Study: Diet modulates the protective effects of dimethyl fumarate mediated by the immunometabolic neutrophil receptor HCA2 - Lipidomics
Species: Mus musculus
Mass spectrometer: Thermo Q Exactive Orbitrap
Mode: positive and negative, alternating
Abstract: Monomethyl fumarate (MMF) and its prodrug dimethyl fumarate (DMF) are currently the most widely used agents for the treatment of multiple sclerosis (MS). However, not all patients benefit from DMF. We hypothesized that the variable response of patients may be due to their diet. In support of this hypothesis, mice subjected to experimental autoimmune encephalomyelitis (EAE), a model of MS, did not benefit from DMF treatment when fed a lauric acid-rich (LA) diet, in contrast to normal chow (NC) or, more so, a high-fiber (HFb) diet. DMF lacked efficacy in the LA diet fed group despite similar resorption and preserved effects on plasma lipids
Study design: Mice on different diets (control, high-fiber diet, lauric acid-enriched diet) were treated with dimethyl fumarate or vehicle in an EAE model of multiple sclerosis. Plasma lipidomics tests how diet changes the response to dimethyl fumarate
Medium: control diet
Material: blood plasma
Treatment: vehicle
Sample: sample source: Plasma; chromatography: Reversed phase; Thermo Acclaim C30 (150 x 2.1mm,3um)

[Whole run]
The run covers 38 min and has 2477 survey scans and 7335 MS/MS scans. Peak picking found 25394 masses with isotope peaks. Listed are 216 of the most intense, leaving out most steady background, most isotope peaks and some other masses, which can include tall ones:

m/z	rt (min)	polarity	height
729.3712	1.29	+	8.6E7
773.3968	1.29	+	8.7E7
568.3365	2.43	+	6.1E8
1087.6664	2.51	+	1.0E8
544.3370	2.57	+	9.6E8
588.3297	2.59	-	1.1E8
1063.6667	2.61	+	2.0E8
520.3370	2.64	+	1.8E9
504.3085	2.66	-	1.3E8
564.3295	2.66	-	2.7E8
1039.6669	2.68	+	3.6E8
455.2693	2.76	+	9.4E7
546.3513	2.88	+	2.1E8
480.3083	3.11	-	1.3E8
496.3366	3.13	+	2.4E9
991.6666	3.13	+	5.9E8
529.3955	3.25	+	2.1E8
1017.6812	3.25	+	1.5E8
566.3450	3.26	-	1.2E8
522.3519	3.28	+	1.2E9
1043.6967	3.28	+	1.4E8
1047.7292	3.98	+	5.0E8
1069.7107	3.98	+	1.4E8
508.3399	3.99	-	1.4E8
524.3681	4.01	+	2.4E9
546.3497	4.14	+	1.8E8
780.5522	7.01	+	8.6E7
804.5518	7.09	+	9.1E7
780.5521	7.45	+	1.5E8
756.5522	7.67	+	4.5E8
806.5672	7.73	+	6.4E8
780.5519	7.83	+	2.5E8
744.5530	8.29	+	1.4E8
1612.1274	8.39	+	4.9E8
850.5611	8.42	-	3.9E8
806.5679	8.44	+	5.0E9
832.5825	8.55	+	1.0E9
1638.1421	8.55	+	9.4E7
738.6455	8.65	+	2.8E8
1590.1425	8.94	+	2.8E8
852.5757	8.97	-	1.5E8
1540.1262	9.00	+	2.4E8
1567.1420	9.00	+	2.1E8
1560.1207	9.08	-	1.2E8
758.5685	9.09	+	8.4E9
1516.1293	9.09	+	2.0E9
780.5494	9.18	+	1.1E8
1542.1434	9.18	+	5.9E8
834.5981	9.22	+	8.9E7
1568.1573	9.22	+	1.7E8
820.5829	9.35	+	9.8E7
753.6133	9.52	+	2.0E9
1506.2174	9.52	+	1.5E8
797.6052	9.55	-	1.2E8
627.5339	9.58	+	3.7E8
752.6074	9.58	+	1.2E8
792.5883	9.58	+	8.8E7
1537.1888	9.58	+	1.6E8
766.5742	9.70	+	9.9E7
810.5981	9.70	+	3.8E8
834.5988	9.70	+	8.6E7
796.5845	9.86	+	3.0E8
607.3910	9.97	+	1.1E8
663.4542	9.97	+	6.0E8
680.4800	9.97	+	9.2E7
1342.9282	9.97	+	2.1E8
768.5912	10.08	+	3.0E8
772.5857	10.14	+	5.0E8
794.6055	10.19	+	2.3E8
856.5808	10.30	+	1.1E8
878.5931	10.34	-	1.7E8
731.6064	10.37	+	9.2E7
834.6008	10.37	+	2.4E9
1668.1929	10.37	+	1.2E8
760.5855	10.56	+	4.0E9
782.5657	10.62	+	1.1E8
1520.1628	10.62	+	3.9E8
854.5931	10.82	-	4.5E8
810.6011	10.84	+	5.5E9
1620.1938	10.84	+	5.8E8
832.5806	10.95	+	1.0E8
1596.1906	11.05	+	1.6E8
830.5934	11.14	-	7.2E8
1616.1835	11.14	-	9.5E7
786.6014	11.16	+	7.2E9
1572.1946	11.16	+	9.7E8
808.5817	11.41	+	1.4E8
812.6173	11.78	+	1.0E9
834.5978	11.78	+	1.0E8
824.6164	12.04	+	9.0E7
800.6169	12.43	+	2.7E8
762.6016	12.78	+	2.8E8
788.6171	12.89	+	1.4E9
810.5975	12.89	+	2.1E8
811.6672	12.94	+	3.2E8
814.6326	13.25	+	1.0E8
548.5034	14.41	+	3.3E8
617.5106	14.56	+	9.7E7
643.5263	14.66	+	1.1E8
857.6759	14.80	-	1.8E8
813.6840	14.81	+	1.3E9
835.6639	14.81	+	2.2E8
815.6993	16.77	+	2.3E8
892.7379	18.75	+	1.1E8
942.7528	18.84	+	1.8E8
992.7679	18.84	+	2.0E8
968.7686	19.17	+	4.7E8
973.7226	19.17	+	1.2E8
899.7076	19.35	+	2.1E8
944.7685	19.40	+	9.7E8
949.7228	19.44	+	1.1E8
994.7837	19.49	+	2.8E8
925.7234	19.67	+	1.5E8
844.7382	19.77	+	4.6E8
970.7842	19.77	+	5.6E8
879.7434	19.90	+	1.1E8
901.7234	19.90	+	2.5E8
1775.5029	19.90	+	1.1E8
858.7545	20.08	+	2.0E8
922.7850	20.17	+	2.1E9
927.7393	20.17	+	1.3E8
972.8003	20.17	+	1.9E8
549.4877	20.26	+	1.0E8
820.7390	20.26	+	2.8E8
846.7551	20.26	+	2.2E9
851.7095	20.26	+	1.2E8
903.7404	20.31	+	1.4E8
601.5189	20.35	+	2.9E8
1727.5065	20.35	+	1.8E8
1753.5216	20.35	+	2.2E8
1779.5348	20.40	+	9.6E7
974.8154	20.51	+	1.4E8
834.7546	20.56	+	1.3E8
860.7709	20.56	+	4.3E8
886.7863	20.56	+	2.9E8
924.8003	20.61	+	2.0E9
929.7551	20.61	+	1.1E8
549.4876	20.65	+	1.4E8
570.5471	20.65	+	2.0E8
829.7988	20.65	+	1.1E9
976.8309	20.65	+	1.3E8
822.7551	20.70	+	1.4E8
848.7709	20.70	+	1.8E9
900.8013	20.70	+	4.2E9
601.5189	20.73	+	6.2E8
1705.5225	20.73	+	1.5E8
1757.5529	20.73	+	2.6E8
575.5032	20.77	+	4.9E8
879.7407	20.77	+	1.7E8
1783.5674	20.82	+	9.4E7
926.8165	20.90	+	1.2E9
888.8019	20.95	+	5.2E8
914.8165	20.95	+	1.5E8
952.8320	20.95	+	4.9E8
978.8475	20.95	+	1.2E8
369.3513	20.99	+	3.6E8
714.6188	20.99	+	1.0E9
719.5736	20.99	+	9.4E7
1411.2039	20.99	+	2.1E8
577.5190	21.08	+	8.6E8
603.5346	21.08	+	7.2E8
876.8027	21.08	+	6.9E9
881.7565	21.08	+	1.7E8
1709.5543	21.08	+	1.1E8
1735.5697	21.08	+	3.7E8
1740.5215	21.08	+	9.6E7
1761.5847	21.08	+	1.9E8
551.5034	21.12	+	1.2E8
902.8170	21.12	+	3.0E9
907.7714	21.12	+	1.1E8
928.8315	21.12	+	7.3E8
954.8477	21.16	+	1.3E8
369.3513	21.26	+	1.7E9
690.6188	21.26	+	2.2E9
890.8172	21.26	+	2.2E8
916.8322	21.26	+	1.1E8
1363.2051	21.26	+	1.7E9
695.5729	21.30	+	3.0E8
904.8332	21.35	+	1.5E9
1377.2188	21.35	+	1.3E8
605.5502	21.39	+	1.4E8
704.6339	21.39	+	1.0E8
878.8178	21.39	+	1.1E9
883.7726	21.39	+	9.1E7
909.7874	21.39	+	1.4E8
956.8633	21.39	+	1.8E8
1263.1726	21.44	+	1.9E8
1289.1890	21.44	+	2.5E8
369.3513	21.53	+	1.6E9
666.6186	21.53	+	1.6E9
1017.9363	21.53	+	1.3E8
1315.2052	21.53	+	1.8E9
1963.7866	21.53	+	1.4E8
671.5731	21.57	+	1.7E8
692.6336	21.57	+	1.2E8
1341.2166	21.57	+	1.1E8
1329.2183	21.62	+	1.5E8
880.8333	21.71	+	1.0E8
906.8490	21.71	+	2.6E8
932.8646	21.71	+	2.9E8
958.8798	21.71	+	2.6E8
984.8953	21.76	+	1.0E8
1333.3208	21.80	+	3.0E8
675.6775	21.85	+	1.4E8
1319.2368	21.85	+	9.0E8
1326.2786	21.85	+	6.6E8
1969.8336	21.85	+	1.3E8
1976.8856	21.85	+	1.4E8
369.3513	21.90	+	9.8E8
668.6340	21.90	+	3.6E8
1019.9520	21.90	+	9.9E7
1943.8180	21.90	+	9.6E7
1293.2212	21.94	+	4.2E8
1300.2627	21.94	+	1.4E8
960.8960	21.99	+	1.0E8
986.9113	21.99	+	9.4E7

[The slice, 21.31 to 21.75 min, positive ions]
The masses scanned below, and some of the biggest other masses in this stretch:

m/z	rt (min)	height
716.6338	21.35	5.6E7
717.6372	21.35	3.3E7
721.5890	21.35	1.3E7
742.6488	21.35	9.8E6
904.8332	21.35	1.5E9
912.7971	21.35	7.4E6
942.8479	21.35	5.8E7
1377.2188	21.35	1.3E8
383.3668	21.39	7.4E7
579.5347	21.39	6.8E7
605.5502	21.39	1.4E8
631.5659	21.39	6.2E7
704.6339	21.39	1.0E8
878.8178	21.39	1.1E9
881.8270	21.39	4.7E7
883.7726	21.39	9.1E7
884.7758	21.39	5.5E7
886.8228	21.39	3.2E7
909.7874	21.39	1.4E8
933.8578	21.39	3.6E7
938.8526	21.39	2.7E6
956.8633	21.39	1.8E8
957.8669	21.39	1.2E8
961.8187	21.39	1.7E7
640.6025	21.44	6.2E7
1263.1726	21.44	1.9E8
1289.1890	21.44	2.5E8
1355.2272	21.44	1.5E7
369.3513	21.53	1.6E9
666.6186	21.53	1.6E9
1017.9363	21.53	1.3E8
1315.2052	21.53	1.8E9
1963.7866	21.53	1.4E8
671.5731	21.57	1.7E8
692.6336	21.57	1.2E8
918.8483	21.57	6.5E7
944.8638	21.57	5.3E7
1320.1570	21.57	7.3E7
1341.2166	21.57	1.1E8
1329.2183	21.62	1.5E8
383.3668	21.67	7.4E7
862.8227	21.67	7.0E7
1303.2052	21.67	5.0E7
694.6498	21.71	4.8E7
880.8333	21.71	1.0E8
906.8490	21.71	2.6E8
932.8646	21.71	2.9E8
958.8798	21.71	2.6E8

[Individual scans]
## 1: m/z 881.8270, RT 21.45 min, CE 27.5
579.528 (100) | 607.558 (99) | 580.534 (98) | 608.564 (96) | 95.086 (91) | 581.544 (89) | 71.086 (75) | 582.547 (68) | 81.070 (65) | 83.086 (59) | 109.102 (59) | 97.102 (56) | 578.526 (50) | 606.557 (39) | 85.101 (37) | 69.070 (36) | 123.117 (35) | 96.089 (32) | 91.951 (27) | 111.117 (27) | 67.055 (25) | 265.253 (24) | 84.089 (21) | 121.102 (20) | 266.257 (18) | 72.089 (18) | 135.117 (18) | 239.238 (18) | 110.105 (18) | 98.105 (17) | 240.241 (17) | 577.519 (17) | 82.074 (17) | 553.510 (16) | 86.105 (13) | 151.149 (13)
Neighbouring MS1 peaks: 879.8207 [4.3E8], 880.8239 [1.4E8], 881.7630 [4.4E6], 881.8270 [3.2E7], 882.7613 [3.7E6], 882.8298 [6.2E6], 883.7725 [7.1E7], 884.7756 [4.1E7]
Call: Composition C54H109N2O6+; not identified further. This ion alone may not settle the call. Confidence 0.94.
Peak formulas, by exact mass:
67.055 C5H7+
69.070 C5H9+
71.086 C5H11+
81.070 C6H9+
83.086 C6H11+
85.101 C6H13+
95.086 C7H11+
97.102 C7H13+
109.102 C8H13+
111.117 C8H15+
121.102 C9H13+
123.117 C9H15+
135.117 C10H15+
151.149 C11H19+
239.238 C16H31O+
265.253 C18H33O+
577.519 C32H69N2O6+
580.534 C36H70NO4+
582.547 C36H72NO4+
608.564 C38H74NO4+

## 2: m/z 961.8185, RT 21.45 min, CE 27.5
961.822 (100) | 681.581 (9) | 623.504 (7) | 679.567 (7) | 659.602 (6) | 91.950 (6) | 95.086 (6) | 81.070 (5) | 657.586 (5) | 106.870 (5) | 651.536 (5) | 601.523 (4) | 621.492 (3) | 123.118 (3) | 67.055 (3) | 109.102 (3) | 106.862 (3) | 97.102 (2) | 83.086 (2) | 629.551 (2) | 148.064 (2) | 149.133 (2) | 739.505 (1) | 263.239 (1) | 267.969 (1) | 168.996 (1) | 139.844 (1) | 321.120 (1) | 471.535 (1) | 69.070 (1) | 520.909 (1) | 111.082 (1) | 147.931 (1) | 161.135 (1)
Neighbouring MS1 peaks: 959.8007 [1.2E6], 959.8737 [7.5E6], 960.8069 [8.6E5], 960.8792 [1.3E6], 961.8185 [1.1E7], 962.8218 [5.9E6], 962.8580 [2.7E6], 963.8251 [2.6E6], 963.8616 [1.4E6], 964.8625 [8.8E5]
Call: Tentative composition C61H110NaO6+.
Peak formulas, by exact mass:
67.055 C5H7+
69.070 C5H9+
81.070 C6H9+
83.086 C6H11+
95.086 C7H11+
97.102 C7H13+
109.102 C8H13+
111.082 C7H11O+
123.118 C9H15+
149.133 C11H17+
263.239 C18H31O+
601.523 C39H69O4+
621.492 C39H66NaO4+
961.822 C61H110NaO6+ precursor

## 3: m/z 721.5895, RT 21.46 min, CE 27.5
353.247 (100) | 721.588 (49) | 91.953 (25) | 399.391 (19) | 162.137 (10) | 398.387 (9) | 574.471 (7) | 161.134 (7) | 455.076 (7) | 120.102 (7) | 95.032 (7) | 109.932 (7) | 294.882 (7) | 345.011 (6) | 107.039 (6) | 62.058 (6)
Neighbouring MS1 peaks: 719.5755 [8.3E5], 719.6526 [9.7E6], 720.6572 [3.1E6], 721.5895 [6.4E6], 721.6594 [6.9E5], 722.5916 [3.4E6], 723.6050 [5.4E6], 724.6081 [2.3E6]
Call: A weak lead: CE 22:5, C49H78O2, [M+Na]+. This ion alone may not settle the call. Confidence 0.64.
Peak formulas, by exact mass:
161.134 C12H17+
721.588 C49H78NaO2+ precursor

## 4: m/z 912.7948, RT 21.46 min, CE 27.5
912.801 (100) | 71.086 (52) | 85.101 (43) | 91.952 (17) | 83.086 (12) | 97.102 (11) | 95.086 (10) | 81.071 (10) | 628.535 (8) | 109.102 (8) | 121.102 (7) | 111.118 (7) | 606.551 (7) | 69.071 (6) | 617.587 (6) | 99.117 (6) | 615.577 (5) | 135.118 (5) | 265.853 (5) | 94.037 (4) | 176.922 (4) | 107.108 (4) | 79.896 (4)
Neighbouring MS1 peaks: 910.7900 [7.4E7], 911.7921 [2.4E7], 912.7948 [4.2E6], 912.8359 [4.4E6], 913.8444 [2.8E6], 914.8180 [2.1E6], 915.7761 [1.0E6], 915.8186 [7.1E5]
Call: Tentative composition C56H107NNaO6+. This ion alone may not settle the call. Confidence 0.75. The spectrum may be mixed.
Peak formulas, by exact mass:
69.071 C5H9+
71.086 C5H11+
81.071 C6H9+
83.086 C6H11+
85.101 C6H13+
95.086 C7H11+
97.102 C7H13+
99.117 C7H15+
109.102 C8H13+
111.118 C8H15+
121.102 C9H13+
135.118 C10H15+
606.551 C38H72NO4+
615.577 C41H75O3+
912.801 C56H107NNaO6+ precursor

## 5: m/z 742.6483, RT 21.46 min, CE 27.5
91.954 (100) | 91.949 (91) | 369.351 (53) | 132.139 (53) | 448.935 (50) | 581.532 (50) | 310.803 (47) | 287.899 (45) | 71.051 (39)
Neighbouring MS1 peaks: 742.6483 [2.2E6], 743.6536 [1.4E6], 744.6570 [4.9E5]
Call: Tentative composition C51H84NO2+. Much of the strong signal is not assigned to this ion.

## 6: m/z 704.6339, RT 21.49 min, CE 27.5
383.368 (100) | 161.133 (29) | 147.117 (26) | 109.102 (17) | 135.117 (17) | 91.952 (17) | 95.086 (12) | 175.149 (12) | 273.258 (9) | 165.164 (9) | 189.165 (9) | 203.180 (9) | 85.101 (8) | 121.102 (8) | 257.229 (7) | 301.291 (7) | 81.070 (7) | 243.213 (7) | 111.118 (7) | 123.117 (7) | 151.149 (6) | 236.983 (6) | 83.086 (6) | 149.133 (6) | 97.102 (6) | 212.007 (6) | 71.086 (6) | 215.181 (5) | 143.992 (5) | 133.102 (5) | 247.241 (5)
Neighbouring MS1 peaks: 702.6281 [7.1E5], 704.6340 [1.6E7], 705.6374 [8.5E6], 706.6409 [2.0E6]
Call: Ion C48H82NO2+, likely [M+NH4]+ of C48H78O2; structure open. Confidence 0.95. Class: Steroids and steroid derivatives.
Chance of each structure for C48H78O2 [M+NH4]+:
CCCCCC=CCC=CCC=CCCCCCCC(=O)OC1CCC2(C)C(=CCC3C2CCC2(C)C(C(C)C=CC(C)C(C)C)CCC32)C1 (0.11)
CCC=CCC=CCC=CCC=CCCCCCC(=O)OC1CCC2(C)C(=CCC3C2CCC2(C)C(C(C)CCC(CC)C(C)C)CCC32)C1 (0.04)
something else (0.85)
Peak formulas, by exact mass:
71.086 C5H11+
81.070 C6H9+
83.086 C6H11+
85.101 C6H13+
95.086 C7H11+
97.102 C7H13+
109.102 C8H13+
111.118 C8H15+
121.102 C9H13+
123.117 C9H15+
133.102 C10H13+
135.117 C10H15+
147.117 C11H15+
149.133 C11H17+
151.149 C11H19+
161.133 C12H17+
165.164 C12H21+
175.149 C13H19+
189.165 C14H21+
203.180 C15H23+
215.181 C16H23+
243.213 C18H27+
257.229 C19H29+
273.258 C20H33+
301.291 C22H37+
383.368 C28H47+

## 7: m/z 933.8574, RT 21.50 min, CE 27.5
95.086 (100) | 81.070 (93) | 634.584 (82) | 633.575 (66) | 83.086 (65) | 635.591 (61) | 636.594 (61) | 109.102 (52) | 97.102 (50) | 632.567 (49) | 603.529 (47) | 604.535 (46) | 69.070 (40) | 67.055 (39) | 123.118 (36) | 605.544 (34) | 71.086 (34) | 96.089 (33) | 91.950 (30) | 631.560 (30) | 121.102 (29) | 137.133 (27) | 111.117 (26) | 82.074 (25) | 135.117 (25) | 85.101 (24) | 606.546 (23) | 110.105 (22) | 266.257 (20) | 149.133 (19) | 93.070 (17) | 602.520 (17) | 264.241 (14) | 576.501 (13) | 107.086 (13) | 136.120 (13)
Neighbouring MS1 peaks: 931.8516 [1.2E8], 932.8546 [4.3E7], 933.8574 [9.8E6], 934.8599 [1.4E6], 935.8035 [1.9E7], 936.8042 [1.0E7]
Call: Composition C58H113N2O6+; not identified further. This ion alone may not settle the call. Confidence 0.91.
Peak formulas, by exact mass:
67.055 C5H7+
69.070 C5H9+
71.086 C5H11+
81.070 C6H9+
83.086 C6H11+
85.101 C6H13+
93.070 C7H9+
95.086 C7H11+
97.102 C7H13+
107.086 C8H11+
109.102 C8H13+
111.117 C8H15+
121.102 C9H13+
123.118 C9H15+
135.117 C10H15+
137.133 C10H17+
149.133 C11H17+
576.501 C36H66NO4+
603.529 C34H71N2O6+
604.535 C38H70NO4+
605.544 C34H73N2O6+
606.546 C38H72NO4+
631.560 C36H75N2O6+
632.567 C40H74NO4+
633.575 C40H75NO4+•
634.584 C40H76NO4+
636.594 C40H78NO4+

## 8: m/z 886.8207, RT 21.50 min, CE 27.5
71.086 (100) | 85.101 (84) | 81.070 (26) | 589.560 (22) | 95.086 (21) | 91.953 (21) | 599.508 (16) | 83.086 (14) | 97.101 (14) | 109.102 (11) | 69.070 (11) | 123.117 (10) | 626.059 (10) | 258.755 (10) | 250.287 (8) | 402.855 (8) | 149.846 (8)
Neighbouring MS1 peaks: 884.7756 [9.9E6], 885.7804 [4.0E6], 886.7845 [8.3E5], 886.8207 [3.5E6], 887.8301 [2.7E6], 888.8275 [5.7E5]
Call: Tentative composition C57H108NO5+.
Peak formulas, by exact mass:
69.070 C5H9+
71.086 C5H11+
81.070 C6H9+
83.086 C6H11+
85.101 C6H13+
95.086 C7H11+
97.101 C7H13+
109.102 C8H13+
123.117 C9H15+
589.560 C39H73O3+

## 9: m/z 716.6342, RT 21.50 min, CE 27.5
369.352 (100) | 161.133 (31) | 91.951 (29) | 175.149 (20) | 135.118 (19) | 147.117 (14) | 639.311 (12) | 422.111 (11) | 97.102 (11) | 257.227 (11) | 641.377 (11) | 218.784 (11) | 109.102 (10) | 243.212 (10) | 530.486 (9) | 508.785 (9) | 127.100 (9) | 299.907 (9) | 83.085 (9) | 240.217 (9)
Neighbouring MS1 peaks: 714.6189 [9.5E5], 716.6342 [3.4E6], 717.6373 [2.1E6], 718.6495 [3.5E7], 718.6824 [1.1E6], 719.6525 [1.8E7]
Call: Comes out with scan 3, and together they fit one molecule, C49H78O2, as [M+Na]+ there and [M+NH4]+ here. Fragments are those of a cholesteryl ester. Mass fits CE 22:5, C49H78O2, as [M+NH4]+.
Peak formulas, by exact mass:
83.085 C6H11+
97.102 C7H13+
109.102 C8H13+
135.118 C10H15+
147.117 C11H15+
161.133 C12H17+
175.149 C13H19+
243.212 C18H27+
257.227 C19H29+
369.352 C27H45+

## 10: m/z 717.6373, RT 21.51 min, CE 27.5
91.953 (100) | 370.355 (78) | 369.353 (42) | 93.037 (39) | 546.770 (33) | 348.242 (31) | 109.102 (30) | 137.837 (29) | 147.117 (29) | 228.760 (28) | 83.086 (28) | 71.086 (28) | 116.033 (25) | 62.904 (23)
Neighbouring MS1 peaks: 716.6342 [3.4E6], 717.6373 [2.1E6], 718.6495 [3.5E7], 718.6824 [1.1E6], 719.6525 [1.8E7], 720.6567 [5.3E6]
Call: Composition C49H82NO2+; not identified further. The selected precursor is its M+1 isotope peak.

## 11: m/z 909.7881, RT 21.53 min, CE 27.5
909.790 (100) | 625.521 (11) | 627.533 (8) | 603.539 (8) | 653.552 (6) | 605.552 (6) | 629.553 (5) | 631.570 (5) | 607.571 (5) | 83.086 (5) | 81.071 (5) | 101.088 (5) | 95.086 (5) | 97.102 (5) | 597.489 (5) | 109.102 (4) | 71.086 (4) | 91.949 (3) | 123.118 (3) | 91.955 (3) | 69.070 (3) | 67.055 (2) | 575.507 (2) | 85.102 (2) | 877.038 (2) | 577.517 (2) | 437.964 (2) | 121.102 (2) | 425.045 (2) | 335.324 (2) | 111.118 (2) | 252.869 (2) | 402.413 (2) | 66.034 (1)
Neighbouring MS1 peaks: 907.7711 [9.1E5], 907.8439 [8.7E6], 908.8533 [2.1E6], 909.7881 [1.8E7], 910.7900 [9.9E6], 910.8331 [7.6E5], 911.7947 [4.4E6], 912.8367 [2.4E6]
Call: Tentative composition C59H105O6+.
Peak formulas, by exact mass:
67.055 C5H7+
69.070 C5H9+
71.086 C5H11+
81.071 C6H9+
83.086 C6H11+
85.102 C6H13+
95.086 C7H11+
97.102 C7H13+
109.102 C8H13+
111.118 C8H15+
121.102 C9H13+
123.118 C9H15+
575.507 C37H67O4+
577.517 C37H69O4+
597.489 C39H65O4+
603.539 C39H71O4+
605.552 C39H73O4+
607.571 C39H75O4+
625.521 C41H69O4+
627.533 C41H71O4+
629.553 C41H73O4+
631.570 C41H75O4+
653.552 C43H73O4+
909.790 C59H105O6+ precursor

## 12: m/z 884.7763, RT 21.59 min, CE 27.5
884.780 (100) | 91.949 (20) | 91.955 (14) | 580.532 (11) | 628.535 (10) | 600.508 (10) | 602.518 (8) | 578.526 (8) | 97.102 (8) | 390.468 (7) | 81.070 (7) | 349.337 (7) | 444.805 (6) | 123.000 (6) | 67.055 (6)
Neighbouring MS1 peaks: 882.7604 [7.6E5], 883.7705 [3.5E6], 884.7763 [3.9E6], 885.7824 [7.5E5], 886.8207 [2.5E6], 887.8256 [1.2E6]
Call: Tentative composition C55H104NaO6+. The selected precursor is its M+1 isotope peak.

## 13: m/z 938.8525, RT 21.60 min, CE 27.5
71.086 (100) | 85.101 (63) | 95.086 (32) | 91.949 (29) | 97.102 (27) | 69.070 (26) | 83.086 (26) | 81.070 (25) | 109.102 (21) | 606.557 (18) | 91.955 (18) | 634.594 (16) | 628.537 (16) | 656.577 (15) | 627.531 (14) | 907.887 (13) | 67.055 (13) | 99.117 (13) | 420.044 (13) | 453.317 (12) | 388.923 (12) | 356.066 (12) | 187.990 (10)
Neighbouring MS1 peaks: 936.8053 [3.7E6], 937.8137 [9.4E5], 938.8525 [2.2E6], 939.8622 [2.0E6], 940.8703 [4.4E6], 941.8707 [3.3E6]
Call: Tentative composition C61H112NO5+. This ion alone may not settle the call. Confidence 0.66.
Peak formulas, by exact mass:
67.055 C5H7+
69.070 C5H9+
71.086 C5H11+
81.070 C6H9+
83.086 C6H11+
85.101 C6H13+
95.086 C7H11+
97.102 C7H13+
99.117 C7H15+
109.102 C8H13+
628.537 C40H70NO4+
634.594 C44H76NO+
656.577 C43H76O4+•

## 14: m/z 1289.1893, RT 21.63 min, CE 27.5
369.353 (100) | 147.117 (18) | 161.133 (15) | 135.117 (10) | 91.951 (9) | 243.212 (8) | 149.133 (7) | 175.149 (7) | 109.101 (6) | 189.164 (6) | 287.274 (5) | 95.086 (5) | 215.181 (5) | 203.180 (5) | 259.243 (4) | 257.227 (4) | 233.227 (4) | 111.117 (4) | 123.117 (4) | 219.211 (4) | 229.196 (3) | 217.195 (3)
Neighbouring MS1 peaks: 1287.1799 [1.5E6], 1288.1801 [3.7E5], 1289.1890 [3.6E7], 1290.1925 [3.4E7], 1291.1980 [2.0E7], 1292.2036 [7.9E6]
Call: Fragments with one fitting formula: 161.133 C12H17+, 149.133 C11H17+, 147.117 C11H15+, 135.117 C10H15+, 109.101 C8H13+.

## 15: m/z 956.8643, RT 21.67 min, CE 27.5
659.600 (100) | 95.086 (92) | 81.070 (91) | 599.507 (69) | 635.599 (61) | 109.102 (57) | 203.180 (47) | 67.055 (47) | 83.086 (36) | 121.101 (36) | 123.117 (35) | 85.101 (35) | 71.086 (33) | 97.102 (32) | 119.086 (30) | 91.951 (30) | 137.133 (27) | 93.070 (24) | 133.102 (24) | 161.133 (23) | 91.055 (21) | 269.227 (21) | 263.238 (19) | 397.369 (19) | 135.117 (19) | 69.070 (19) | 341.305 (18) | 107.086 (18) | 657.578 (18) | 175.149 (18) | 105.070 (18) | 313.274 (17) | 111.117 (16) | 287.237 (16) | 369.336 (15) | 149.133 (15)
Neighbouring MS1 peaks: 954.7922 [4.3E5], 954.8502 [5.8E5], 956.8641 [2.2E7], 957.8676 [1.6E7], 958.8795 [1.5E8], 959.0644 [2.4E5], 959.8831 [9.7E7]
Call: Lipid: TG 58:4 (C61H110O6, [M+NH4]+).
Peak formulas, by exact mass:
67.055 C5H7+
69.070 C5H9+
71.086 C5H11+
81.070 C6H9+
83.086 C6H11+
85.101 C6H13+
91.055 C7H7+
93.070 C7H9+
95.086 C7H11+
97.102 C7H13+
105.070 C8H9+
107.086 C8H11+
109.102 C8H13+
111.117 C8H15+
119.086 C9H11+
121.101 C9H13+
123.117 C9H15+
133.102 C10H13+
135.117 C10H15+
137.133 C10H17+
149.133 C11H17+
161.133 C12H17+
175.149 C13H19+
203.180 C15H23+
263.238 C18H31O+
269.227 C20H29+
287.237 C20H31O+
313.274 C19H37O3+
341.305 C21H41O3+
369.336 C23H45O3+
397.369 C25H49O3+
599.507 C39H67O4+
635.599 C41H79O4+
659.600 C43H79O4+

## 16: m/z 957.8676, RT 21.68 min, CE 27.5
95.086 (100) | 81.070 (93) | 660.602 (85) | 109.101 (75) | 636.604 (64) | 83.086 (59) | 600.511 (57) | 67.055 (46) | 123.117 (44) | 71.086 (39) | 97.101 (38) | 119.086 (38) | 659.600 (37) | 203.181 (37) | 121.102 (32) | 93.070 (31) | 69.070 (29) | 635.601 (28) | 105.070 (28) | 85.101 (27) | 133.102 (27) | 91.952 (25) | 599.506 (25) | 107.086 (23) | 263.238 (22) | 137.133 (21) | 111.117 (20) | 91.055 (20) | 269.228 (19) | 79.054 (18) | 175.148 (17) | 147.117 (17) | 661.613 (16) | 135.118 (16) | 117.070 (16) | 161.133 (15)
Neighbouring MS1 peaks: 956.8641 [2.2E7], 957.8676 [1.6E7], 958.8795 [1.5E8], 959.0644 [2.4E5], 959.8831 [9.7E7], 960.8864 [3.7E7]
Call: Tentative composition C61H114NO6+.

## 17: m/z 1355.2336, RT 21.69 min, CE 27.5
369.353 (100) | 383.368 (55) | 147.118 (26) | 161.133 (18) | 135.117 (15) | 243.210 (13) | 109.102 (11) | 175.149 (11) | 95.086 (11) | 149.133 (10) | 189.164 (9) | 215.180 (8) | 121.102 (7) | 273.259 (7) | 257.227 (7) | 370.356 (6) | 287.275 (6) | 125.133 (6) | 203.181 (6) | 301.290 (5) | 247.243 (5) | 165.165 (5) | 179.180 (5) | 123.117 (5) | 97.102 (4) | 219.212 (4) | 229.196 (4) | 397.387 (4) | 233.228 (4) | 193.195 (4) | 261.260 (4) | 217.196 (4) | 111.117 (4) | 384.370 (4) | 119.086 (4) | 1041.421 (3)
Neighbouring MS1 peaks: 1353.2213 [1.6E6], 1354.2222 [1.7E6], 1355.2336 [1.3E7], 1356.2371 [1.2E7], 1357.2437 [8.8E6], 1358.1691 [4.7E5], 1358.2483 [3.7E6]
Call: Fragments with one fitting formula: 161.133 C12H17+, 149.133 C11H17+, 147.118 C11H15+, 135.117 C10H15+, 125.133 C9H17+, 121.102 C9H13+, 109.102 C8H13+, 95.086 C7H11+.

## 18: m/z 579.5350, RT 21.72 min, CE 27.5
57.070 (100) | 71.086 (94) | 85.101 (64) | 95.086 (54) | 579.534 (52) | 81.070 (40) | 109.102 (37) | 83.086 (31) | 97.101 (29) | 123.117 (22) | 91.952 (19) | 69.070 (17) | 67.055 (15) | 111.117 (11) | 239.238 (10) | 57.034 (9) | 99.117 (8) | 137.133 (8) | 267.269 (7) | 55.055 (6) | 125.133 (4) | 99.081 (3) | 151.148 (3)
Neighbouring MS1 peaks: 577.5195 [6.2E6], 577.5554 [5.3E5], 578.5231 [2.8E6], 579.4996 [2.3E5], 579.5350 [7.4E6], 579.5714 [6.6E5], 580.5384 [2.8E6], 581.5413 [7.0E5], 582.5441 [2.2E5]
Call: Composition C37H71O4+; not identified further. Confidence 1.00. Class: Glycerolipids.
Peak formulas, by exact mass:
55.055 C4H7+
57.034 C3H5O+
57.070 C4H9+
67.055 C5H7+
69.070 C5H9+
71.086 C5H11+
81.070 C6H9+
83.086 C6H11+
85.101 C6H13+
95.086 C7H11+
97.101 C7H13+
99.117 C7H15+
109.102 C8H13+
111.117 C8H15+
123.117 C9H15+
137.133 C10H17+
239.238 C16H31O+
267.269 C18H35O+
579.534 C37H71O4+ precursor

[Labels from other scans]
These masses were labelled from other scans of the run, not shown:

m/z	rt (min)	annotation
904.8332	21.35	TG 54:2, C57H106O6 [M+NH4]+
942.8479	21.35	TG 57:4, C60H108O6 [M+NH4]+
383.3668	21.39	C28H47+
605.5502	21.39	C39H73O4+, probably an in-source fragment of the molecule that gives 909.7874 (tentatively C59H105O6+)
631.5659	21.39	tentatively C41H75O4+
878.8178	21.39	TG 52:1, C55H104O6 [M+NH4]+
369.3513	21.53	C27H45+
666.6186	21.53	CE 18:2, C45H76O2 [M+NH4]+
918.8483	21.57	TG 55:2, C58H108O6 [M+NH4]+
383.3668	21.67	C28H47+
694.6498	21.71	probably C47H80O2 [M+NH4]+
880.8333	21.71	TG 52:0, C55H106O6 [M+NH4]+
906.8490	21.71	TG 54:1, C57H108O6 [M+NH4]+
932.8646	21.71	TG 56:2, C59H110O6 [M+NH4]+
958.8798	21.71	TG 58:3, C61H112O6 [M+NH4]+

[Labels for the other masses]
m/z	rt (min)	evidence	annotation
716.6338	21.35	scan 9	CE 22:5, C49H78O2 [M+NH4]+
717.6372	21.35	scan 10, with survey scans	probably an isotope peak of 716.6338
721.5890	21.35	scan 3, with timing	probably [M+Na]+ of the molecule that gives 716.6338 (CE 22:5)
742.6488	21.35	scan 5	tentatively C51H84NO2+ (the spectrum may be mixed)
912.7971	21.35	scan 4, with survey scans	probably an isotope peak of 909.7874, and not the ion that its scan alone suggests
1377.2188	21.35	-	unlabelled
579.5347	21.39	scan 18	C37H71O4+
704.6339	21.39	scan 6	probably C48H78O2 [M+NH4]+
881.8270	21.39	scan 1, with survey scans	probably an isotope peak of 878.8178, and not the ion that its scan alone suggests
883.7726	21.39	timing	probably [M+Na]+ of the molecule that gives 878.8178 (TG 52:1)
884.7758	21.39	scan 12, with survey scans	probably an isotope peak of 883.7726
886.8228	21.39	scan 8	tentatively C57H108NO5+
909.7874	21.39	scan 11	tentatively C59H105O6+
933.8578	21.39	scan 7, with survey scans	probably an isotope peak of 930.8479, and not the ion that its scan alone suggests
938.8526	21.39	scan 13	tentatively C61H112NO5+
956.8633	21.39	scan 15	TG 58:4, C61H110O6 [M+NH4]+
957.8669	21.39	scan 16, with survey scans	probably an isotope peak of 956.8633
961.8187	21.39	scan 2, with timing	probably [M+Na]+ of the molecule that gives 956.8633 (TG 58:4)
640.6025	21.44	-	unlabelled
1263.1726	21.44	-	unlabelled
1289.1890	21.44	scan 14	unlabelled
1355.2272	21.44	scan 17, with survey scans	probably an isotope peak of 1353.2167
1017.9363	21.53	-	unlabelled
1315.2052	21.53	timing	probably [2M+NH4]+ of the molecule that gives 666.6186 (CE 18:2)
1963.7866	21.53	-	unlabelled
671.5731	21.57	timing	probably [M+Na]+ of the molecule that gives 666.6186 (CE 18:2)
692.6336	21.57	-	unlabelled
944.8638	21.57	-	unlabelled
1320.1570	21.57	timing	probably [2M+Na]+ of the molecule that gives 666.6186 (CE 18:2)
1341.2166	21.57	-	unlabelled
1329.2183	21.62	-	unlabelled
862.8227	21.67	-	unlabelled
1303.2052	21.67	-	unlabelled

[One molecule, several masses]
- At 21.35 min, 2 masses probably come from one molecule, CE 22:5 (C49H78O2): 716.6338 [M+NH4]+ and 721.5890 [M+Na]+.
- At 21.39 min, 2 masses probably come from one molecule, TG 58:4 (C61H110O6): 956.8633 [M+NH4]+ and 961.8187 [M+Na]+.
- At 21.39 min, 2 masses probably come from one molecule, TG 52:1 (C55H104O6): 878.8178 [M+NH4]+ and 883.7726 [M+Na]+.
- At 21.53 min, 4 masses probably come from one molecule, CE 18:2 (C45H76O2): 666.6186 [M+NH4]+, 671.5731 [M+Na]+, 1320.1570 [2M+Na]+ and 1315.2052 [2M+NH4]+.